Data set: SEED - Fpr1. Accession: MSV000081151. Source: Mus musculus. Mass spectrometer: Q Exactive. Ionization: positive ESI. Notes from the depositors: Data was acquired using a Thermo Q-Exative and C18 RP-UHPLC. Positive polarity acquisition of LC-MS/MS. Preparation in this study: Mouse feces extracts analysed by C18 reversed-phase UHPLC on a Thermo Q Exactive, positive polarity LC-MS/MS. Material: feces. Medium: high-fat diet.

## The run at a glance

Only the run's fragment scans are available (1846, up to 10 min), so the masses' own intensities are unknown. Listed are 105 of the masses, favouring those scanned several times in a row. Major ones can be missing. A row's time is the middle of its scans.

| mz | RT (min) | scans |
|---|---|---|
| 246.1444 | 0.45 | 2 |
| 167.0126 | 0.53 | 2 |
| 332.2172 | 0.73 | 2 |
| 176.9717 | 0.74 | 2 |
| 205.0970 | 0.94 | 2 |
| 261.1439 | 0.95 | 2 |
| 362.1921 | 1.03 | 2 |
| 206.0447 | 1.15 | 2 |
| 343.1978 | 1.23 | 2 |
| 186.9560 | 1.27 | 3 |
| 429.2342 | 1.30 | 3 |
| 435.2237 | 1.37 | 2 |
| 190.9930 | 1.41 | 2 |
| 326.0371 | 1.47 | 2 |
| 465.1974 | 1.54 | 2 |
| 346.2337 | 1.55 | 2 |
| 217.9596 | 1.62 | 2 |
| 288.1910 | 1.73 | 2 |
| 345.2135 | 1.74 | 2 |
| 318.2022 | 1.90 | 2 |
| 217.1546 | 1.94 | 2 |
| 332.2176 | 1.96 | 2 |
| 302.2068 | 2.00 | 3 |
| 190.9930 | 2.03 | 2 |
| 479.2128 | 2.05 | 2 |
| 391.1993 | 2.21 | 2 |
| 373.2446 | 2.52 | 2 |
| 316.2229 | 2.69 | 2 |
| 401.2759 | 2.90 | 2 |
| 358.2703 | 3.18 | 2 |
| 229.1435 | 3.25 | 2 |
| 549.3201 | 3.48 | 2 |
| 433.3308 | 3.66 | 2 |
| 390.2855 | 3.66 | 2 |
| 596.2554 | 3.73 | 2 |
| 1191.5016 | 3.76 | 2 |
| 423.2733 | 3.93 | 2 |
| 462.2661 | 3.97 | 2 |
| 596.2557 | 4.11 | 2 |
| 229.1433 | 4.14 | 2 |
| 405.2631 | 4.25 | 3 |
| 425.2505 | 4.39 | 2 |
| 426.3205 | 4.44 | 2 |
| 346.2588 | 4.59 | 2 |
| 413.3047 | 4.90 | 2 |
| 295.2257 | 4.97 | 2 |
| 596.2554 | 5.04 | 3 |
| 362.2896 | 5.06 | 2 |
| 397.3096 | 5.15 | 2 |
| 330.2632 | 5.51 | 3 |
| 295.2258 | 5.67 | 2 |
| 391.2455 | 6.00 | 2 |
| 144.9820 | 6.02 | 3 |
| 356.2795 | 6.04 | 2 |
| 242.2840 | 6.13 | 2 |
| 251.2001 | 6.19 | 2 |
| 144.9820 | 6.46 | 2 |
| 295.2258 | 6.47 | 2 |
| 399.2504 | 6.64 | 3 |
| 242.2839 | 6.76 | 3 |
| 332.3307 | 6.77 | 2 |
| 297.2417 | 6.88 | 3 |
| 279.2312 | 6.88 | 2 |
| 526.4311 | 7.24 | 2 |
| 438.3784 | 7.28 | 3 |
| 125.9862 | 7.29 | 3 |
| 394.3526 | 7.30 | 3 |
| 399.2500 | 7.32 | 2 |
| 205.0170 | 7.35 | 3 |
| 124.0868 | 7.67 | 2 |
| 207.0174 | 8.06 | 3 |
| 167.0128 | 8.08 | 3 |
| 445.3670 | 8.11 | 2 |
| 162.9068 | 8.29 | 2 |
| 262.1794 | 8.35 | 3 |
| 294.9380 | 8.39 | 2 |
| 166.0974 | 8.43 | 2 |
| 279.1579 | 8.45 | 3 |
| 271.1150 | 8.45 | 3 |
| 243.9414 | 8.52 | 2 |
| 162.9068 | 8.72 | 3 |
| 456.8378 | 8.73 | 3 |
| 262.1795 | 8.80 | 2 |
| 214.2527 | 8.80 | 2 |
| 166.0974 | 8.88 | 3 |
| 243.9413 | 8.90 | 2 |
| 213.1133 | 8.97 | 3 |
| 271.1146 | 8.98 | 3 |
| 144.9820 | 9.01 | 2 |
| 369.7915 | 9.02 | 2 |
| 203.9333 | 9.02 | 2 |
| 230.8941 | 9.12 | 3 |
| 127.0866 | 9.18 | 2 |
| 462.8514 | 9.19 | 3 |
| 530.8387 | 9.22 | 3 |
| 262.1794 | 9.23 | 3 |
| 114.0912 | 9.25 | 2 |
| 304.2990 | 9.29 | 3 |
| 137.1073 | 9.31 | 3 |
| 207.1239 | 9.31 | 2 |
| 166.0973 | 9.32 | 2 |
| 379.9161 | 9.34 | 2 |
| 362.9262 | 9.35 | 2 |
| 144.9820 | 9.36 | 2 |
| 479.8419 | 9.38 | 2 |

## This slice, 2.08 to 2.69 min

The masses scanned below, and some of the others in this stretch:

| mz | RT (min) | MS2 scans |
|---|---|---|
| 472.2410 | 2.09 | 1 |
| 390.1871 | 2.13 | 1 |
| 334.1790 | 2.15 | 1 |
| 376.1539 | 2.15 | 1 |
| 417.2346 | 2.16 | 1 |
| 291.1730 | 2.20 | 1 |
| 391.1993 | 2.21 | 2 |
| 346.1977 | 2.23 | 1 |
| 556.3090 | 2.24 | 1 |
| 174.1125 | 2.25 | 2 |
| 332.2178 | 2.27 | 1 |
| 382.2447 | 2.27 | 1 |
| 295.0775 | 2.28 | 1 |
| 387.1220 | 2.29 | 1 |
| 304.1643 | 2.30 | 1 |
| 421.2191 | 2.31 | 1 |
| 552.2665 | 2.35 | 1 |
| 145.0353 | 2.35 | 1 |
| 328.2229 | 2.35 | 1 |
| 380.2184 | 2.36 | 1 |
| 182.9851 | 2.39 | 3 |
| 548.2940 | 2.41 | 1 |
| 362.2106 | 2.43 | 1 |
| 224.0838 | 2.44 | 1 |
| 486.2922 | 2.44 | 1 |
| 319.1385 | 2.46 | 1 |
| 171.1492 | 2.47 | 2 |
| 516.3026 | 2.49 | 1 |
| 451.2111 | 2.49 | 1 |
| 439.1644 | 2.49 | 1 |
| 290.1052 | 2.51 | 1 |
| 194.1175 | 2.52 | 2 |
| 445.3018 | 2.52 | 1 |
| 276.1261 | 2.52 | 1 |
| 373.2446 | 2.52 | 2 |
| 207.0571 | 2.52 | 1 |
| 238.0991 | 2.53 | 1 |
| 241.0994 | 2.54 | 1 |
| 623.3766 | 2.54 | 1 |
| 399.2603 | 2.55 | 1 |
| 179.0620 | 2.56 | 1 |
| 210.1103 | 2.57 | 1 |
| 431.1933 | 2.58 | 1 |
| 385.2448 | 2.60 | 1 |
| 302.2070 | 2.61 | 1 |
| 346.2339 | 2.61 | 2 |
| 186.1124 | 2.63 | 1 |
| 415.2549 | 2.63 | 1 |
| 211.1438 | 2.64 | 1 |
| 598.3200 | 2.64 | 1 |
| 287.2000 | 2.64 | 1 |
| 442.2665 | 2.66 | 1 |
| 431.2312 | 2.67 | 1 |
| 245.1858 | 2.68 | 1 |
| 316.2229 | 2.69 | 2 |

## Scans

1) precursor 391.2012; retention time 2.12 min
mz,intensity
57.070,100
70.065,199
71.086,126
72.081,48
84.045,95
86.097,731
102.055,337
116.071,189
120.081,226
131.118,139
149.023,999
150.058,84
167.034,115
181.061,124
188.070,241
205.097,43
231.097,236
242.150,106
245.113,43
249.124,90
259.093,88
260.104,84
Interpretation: Fragments with one fitting formula: 131.118 C6H15N2O+, 120.081 C8H10N+, 116.071 C5H10NO2+, 102.055 C4H8NO2+, 86.097 C5H12N+, 84.045 C4H6NO+, 71.086 C5H11+, 70.065 C4H8N+, 57.070 C4H9+.

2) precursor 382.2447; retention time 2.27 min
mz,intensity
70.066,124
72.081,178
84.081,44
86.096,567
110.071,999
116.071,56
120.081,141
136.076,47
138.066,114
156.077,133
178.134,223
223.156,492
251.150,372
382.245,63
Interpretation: Tentatively CCC(C)C(NC(=O)C(Cc1cnc[nH]1)NC(=O)C(N)CC(C)C)C(=O)O or a related isomer (C18H31N5O4, [M+H]+). Likely class: Polypeptides.
Fragment ions:
  m/z 70.066 C4H8N+
  m/z 72.081 C4H10N+
  m/z 84.081 C5H10N+
  m/z 86.096 C5H12N+
  m/z 110.071 C5H8N3+
  m/z 116.071 C5H10NO2+
  m/z 120.081 C8H10N+
  m/z 136.076 C8H10NO+
  m/z 138.066 C6H8N3O+
  m/z 156.077 C6H10N3O2+
  m/z 178.134 C10H16N3+
  m/z 223.156 C11H19N4O+
  m/z 251.150 C12H19N4O2+
  m/z 382.245 precursor

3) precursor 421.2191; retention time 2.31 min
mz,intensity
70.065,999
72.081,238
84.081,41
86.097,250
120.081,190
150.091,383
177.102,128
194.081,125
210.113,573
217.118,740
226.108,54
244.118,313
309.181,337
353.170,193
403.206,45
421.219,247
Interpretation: Best ion formula, uncertain: C18H33N2O9+. This scan alone may not settle the call.
Fragment ions:
  m/z 70.065 C4H8N+
  m/z 72.081 C4H10N+
  m/z 84.081 C5H10N+
  m/z 86.097 C5H12N+
  m/z 120.081 C8H10N+
  m/z 150.091 C9H12NO+
  m/z 177.102 C10H13N2O+
  m/z 194.081 C10H12NO3+
  m/z 210.113 C11H16NO3+
  m/z 217.118 C9H17N2O4+
  m/z 226.108 C11H16NO4+
  m/z 244.118 C11H18NO5+
  m/z 309.181 C16H25N2O4+
  m/z 353.170 C17H25N2O6+
  m/z 403.206 C18H31N2O8+ (H2O lost)
  m/z 421.219 precursor

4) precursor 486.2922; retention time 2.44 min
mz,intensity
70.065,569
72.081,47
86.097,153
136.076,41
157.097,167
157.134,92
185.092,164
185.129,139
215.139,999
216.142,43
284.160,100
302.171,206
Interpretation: Ion C22H40N5O7+, likely [M+H]+ of C22H39N5O7; structure open. Likely class: Polypeptides.
Fragment ions:
  m/z 70.065 C4H8N+
  m/z 72.081 C4H10N+
  m/z 86.097 C5H12N+
  m/z 136.076 C8H10NO+
  m/z 157.097 C7H13N2O2+
  m/z 157.134 C8H17N2O+
  m/z 185.092 C8H13N2O3+
  m/z 185.129 C9H17N2O2+
  m/z 215.139 C10H19N2O3+
  m/z 284.160 C13H22N3O4+
  m/z 302.171 C13H24N3O5+
Ranked candidates for C22H39N5O7 [M+H]+:
  CC(C)CC(NC(=O)C(C)N)C(=O)NC(CO)C(=O)N1CCCC1C(=O)NC(C(=O)O)C(C)C (in silico), p=0.06
  CC(C)CC(N)C(=O)NC(C)C(=O)NC(CO)C(=O)N1CCCC1C(=O)NC(C(=O)O)C(C)C (in silico), p=0.06
  other, p=0.88

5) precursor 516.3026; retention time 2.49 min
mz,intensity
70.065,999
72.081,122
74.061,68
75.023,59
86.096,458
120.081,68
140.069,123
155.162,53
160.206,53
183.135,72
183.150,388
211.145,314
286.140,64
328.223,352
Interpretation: Ion C23H42N5O8+, likely [M+H]+ of C23H41N5O8; structure open.
Fragment ions:
  m/z 70.065 C4H8N+
  m/z 72.081 C4H10N+
  m/z 74.061 C3H8NO+
  m/z 86.096 C5H12N+
  m/z 120.081 C8H10N+
  m/z 140.069 C5H8N4O+•
  m/z 183.150 C10H19N2O+
  m/z 286.140 C12H20N3O5+
  m/z 328.223 C16H30N3O4+

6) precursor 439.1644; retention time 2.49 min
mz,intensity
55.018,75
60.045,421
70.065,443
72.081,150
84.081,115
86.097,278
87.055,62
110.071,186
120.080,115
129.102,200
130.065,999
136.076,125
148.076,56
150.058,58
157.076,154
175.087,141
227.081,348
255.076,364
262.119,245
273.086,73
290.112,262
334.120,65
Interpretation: Ion C19H27N4O6S+, likely [M+H]+ of C19H26N4O6S; structure open. Likely class: Carboxylic acids and derivatives.
Fragment ions:
  m/z 55.018 C3H3O+
  m/z 60.045 C2H6NO+
  m/z 70.065 C4H8N+
  m/z 72.081 C4H10N+
  m/z 84.081 C5H10N+
  m/z 86.097 C5H12N+
  m/z 87.055 C3H7N2O+
  m/z 110.071 C5H8N3+
  m/z 120.080 C8H10N+
  m/z 129.102 C6H13N2O+
  m/z 130.065 C9H8N+
  m/z 136.076 C8H10NO+
  m/z 148.076 C9H10NO+
  m/z 150.058 C5H12NO2S+
  m/z 157.076 C10H9N2+
  m/z 175.087 C10H11N2O+
  m/z 262.119 C13H16N3O3+
Ranked candidates for C19H26N4O6S [M+H]+:
  CSCCC(NC(=O)C(CC1(O)C=Nc2ccccc21)NC(=O)C(N)CO)C(=O)O (in silico), p=0.12
  other, p=0.88

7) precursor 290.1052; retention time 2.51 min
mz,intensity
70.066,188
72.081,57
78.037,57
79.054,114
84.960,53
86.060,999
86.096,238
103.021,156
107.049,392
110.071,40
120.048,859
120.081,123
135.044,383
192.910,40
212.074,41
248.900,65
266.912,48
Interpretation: Formula only (level 4): ion C12H20NO5S+; adduct uncertain.
Fragment ions:
  m/z 70.066 C4H8N+
  m/z 72.081 C4H10N+
  m/z 78.037 C2H8NS+
  m/z 79.054 C6H7+
  m/z 86.060 C4H8NO+
  m/z 86.096 C5H12N+
  m/z 103.021 C4H7OS+
  m/z 107.049 C7H7O+
  m/z 120.048 C4H10NOS+
  m/z 120.081 C8H10N+
  m/z 135.044 C8H7O2+
  m/z 212.074 C10H14NO2S+ (C2H6O3 lost)

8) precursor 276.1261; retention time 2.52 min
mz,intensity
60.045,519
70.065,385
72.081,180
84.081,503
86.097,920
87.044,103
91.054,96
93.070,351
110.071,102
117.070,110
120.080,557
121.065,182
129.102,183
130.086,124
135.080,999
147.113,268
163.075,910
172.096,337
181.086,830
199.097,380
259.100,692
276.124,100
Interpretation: The ion is C12H22NO4S+.
Fragment ions:
  m/z 87.044 C4H7O2+
  m/z 91.054 C7H7+
  m/z 93.070 C7H9+
  m/z 117.070 C9H9+
  m/z 121.065 C8H9O+
  m/z 135.080 C9H11O+
  m/z 163.075 C10H11O2+
  m/z 172.096 C8H14NO3+
  m/z 181.086 C10H13O3+
  m/z 199.097 C10H15O4+ (C2H7NS lost)
  m/z 259.100 C12H19O4S+ (NH3 lost)
  m/z 276.124 precursor

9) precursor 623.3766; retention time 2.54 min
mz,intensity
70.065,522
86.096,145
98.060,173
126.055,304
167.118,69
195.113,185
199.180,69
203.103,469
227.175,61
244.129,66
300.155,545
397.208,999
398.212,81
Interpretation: Ion C30H51N6O8+, likely [M+H]+ of C30H50N6O8; structure open. Likely class: Polypeptides.
Fragment ions:
  m/z 70.065 C4H8N+
  m/z 86.096 C5H12N+
  m/z 98.060 C5H8NO+
  m/z 126.055 C6H8NO2+
  m/z 167.118 C9H15N2O+
  m/z 195.113 C10H15N2O2+
  m/z 199.180 C11H23N2O+
  m/z 203.103 C8H15N2O4+
  m/z 227.175 C12H23N2O2+
  m/z 244.129 C10H18N3O4+
  m/z 300.155 C13H22N3O5+
  m/z 397.208 C18H29N4O6+

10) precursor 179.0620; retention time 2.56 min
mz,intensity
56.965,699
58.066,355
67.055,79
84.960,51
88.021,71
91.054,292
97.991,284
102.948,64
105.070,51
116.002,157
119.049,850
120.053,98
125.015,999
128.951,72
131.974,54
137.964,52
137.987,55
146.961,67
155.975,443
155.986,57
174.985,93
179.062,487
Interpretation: The ion is C11H12Cl+. May be an in-source fragment.

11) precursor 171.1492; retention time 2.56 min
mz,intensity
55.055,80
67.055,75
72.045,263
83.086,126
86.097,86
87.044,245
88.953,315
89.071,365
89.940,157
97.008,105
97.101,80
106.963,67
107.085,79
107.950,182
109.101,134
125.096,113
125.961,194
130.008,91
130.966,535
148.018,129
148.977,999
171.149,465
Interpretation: Ion C9H19N2O+, likely [M+H]+ of C9H18N2O; structure open. Some main peaks are unassigned, so the spectrum may be mixed.

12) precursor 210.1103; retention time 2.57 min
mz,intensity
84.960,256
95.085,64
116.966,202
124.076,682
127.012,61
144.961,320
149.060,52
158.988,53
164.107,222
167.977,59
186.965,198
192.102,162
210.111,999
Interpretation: Fragments with one fitting formula: 95.085 C7H11+.

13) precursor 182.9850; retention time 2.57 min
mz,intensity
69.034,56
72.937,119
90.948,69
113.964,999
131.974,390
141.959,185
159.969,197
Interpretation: Likely inorganic or metal-containing ion.

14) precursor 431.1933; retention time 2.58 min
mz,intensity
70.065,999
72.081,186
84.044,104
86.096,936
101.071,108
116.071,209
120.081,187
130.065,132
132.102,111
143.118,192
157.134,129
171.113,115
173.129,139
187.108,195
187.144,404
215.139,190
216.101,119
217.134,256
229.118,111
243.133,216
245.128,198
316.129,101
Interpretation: Ion C21H27N4O6+, likely [M+H]+ of C21H26N4O6; structure open. This scan alone may not settle the call.
Fragment ions:
  m/z 70.065 C4H8N+
  m/z 72.081 C4H10N+
  m/z 84.044 C4H6NO+
  m/z 86.096 C5H12N+
  m/z 101.071 C4H9N2O+
  m/z 116.071 C5H10NO2+
  m/z 120.081 C8H10N+
  m/z 130.065 C9H8N+
  m/z 132.102 C6H14NO2+
  m/z 143.118 C7H15N2O+
  m/z 157.134 C8H17N2O+
  m/z 171.113 C8H15N2O2+
  m/z 173.129 C8H17N2O2+
  m/z 187.108 C8H15N2O3+
  m/z 187.144 C9H19N2O2+
  m/z 215.139 C10H19N2O3+
  m/z 216.101 C13H14NO2+
  m/z 217.134 C13H17N2O+
  m/z 229.118 C10H17N2O4+
  m/z 243.133 C11H19N2O4+
  m/z 245.128 C14H17N2O2+
  m/z 316.129 C16H18N3O4+
Ranked candidates for C21H26N4O6 [M+H]+:
  NC(Cc1c[nH]c2ccccc12)C(=O)NC(CCC(=O)O)C(=O)N1CCCC1C(=O)O, p=0.47
  other, p=0.53

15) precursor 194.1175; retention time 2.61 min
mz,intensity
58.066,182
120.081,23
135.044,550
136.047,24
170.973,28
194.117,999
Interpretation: [M]+ of C11H16NO2; best candidate, uncertain: (4-carboxyphenyl)methyl-trimethylazanium, C[N+](C)(C)Cc1ccc(C(=O)O)cc1.
Fragment ions:
  m/z 58.066 C3H8N+
  m/z 120.081 C8H10N+ (C3H6O2 lost)
  m/z 135.044 C8H7O2+ (C3H9N lost)
  m/z 194.117 precursor
Ranked candidates for C11H16NO2 [M]+:
  (4-carboxyphenyl)methyl-trimethylazanium, C[N+](C)(C)Cc1ccc(C(=O)O)cc1, p=0.57
  (3-carboxyphenyl)methyl-trimethylazanium, C[N+](C)(C)Cc1cccc(C(=O)O)c1, p=0.06
  other, p=0.37

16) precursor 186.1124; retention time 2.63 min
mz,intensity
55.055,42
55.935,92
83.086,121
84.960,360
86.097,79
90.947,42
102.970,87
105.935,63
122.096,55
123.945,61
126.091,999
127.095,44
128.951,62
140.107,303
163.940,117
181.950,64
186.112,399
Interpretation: Ion C9H16NO3+, likely [M+H]+ of C9H15NO3; structure open.
Fragment ions:
  m/z 55.055 C4H7+
  m/z 83.086 C6H11+
  m/z 86.097 C5H12N+
  m/z 122.096 C8H12N+ (CH2O2 + H2O lost)
  m/z 126.091 C7H12NO+ (C2H4O2 lost)
  m/z 140.107 C8H14NO+ (CH2O2 lost)
  m/z 186.112 precursor

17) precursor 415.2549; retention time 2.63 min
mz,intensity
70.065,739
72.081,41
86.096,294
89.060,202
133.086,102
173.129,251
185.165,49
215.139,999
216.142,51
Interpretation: Ion C19H35N4O6+, likely [M+H]+ of C19H34N4O6; structure open.
Fragment ions:
  m/z 70.065 C4H8N+
  m/z 72.081 C4H10N+
  m/z 86.096 C5H12N+
  m/z 89.060 C4H9O2+
  m/z 133.086 C6H13O3+
  m/z 173.129 C8H17N2O2+
  m/z 185.165 C10H21N2O+
  m/z 215.139 C10H19N2O3+

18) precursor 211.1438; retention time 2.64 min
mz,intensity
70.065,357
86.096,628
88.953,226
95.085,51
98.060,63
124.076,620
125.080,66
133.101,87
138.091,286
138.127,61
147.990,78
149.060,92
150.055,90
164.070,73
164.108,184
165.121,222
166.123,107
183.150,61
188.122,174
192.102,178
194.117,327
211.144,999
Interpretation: The ion is C11H19N2O2+.
Fragment ions:
  m/z 70.065 C4H8N+
  m/z 86.096 C5H12N+
  m/z 95.085 C7H11+
  m/z 98.060 C5H8NO+
  m/z 124.076 C7H10NO+ (C4H9NO lost)
  m/z 133.101 C10H13+ (CH6N2O2 lost)
  m/z 138.091 C8H12NO+ (C3H7NO lost)
  m/z 138.127 C9H16N+ (C2H3NO2 lost)
  m/z 164.108 C10H14NO+ (CH5NO lost)
  m/z 183.150 C10H19N2O+ (CO lost)
  m/z 194.117 C11H16NO2+ (NH3 lost)
  m/z 211.144 precursor

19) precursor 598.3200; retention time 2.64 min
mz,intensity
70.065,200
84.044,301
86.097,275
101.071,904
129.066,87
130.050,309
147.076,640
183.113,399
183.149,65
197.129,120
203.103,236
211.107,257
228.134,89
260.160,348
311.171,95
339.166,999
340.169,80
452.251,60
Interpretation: Ion C26H44N7O9+, likely [M+H]+ of C26H43N7O9; structure open.
Fragment ions:
  m/z 70.065 C4H8N+
  m/z 84.044 C4H6NO+
  m/z 86.097 C5H12N+
  m/z 101.071 C4H9N2O+
  m/z 129.066 C5H9N2O2+
  m/z 130.050 C5H8NO3+
  m/z 147.076 C5H11N2O3+
  m/z 183.113 C9H15N2O2+
  m/z 183.149 C10H19N2O+
  m/z 197.129 C10H17N2O2+
  m/z 211.107 C10H15N2O3+
  m/z 228.134 C10H18N3O3+
  m/z 260.160 C11H22N3O4+
  m/z 339.166 C15H23N4O5+
  m/z 452.251 C21H34N5O6+
Ranked candidates for C26H43N7O9 [M+H]+:
  CC(C)CC(NC(=O)C(CCC(N)=O)NC(=O)C(NC(=O)C1CCC(=O)N1)C(C)C)C(=O)NC(CCC(N)=O)C(=O)O (in silico), p=0.10
  other, p=0.90

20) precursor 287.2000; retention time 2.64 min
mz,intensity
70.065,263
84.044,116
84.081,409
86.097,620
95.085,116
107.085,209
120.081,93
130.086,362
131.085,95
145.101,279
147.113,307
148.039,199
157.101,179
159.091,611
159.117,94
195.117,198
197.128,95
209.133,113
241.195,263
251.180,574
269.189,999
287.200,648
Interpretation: Mass differences fit H2O to 269.189, 2 H2O to 251.180, CH2O2 to 241.195. Fragments with one fitting formula: 157.101 C12H13+, 145.101 C11H13+, 131.085 C10H11+, 107.085 C8H11+, 95.085 C7H11+, 86.097 C5H12N+, 84.081 C5H10N+, 84.044 C4H6NO+, 70.065 C4H8N+.

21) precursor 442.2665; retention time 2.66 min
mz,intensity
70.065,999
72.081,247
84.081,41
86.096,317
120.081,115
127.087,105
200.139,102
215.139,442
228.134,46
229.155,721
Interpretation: Ion C20H36N5O6+, likely [M+H]+ of C20H35N5O6; structure open.
Fragment ions:
  m/z 70.065 C4H8N+
  m/z 72.081 C4H10N+
  m/z 84.081 C5H10N+
  m/z 86.096 C5H12N+
  m/z 120.081 C8H10N+
  m/z 127.087 C6H11N2O+
  m/z 200.139 C9H18N3O2+
  m/z 215.139 C10H19N2O3+
  m/z 228.134 C10H18N3O3+
  m/z 229.155 C11H21N2O3+
Ranked candidates for C20H35N5O6 [M+H]+:
  CCC(C)C(NC(=O)C1CCCN1C(=O)C(NC(=O)C(N)CC(N)=O)C(C)C)C(=O)O (in silico), p=0.10
  CC(C)CC(NC(=O)C1CCCN1C(=O)C(NC(=O)C(N)CC(N)=O)C(C)C)C(=O)O (in silico), p=0.05
  other, p=0.85

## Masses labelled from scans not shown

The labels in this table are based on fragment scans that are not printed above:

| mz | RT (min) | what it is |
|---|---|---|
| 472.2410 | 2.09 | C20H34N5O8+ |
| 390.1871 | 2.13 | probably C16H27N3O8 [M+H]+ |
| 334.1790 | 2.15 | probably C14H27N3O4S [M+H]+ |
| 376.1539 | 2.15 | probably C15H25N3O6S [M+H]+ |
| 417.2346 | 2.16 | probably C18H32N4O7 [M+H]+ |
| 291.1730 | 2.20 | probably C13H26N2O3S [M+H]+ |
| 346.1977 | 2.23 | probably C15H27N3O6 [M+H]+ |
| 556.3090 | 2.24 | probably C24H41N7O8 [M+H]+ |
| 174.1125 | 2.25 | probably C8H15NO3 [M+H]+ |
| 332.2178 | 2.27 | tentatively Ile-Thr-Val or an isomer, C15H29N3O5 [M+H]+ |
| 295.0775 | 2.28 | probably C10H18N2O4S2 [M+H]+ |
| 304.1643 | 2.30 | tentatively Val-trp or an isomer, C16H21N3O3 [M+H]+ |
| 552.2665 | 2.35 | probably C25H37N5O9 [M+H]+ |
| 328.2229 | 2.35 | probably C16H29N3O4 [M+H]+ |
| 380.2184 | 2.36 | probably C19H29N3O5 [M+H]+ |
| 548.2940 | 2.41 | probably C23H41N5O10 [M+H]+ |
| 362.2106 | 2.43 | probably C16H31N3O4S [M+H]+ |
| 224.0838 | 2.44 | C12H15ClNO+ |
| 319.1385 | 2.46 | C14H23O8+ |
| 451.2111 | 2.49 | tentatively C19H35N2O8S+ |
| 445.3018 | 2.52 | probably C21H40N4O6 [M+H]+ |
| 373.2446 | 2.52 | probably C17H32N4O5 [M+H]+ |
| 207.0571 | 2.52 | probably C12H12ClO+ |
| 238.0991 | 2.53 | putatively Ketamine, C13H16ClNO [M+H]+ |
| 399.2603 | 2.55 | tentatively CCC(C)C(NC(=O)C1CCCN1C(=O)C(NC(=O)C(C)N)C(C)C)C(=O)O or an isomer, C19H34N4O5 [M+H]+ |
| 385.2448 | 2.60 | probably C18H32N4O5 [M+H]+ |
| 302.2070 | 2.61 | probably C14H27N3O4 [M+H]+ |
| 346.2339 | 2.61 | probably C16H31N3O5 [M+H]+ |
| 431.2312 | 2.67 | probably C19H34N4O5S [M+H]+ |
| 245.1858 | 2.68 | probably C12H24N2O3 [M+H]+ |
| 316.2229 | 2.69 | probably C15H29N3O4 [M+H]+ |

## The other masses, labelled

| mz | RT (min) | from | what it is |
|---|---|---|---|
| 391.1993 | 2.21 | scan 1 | unknown |
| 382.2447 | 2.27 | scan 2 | tentatively CCC(C)C(NC(=O)C(Cc1cnc[nH]1)NC(=O)C(N)CC(C)C)C(=O)O or an isomer, C18H31N5O4 [M+H]+ |
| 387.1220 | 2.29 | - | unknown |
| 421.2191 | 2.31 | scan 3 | tentatively C18H33N2O9+ |
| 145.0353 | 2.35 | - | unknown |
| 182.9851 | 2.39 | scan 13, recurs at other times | probably an inorganic or metal-containing ion (perhaps background, or a peak's tail) |
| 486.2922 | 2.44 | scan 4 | probably C22H39N5O7 [M+H]+ |
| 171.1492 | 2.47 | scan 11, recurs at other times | probably C9H18N2O [M+H]+ (the spectrum may be mixed) (perhaps background, or a peak's tail) |
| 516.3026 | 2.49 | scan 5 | probably C23H41N5O8 [M+H]+ |
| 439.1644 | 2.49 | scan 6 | probably C19H26N4O6S [M+H]+ |
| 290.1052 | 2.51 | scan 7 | C12H20NO5S+ |
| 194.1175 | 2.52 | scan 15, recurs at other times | tentatively (4-carboxyphenyl)methyl-trimethylazanium, C11H16NO2 [M]+, usually a lab contaminant (perhaps background, or a peak's tail) |
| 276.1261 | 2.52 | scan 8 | C12H22NO4S+ |
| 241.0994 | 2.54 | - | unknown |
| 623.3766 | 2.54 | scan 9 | probably C30H50N6O8 [M+H]+ |
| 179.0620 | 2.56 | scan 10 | probably C11H12Cl+ |
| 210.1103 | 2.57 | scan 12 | unknown |
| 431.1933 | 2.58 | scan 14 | probably C21H26N4O6 [M+H]+ |
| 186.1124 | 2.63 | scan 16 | probably C9H15NO3 [M+H]+ |
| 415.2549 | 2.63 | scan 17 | probably C19H34N4O6 [M+H]+ |
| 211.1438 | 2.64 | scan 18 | C11H19N2O2+ |
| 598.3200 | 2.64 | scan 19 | probably C26H43N7O9 [M+H]+ |
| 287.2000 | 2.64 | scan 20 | unknown |
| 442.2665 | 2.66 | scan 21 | probably C20H35N5O6 [M+H]+ |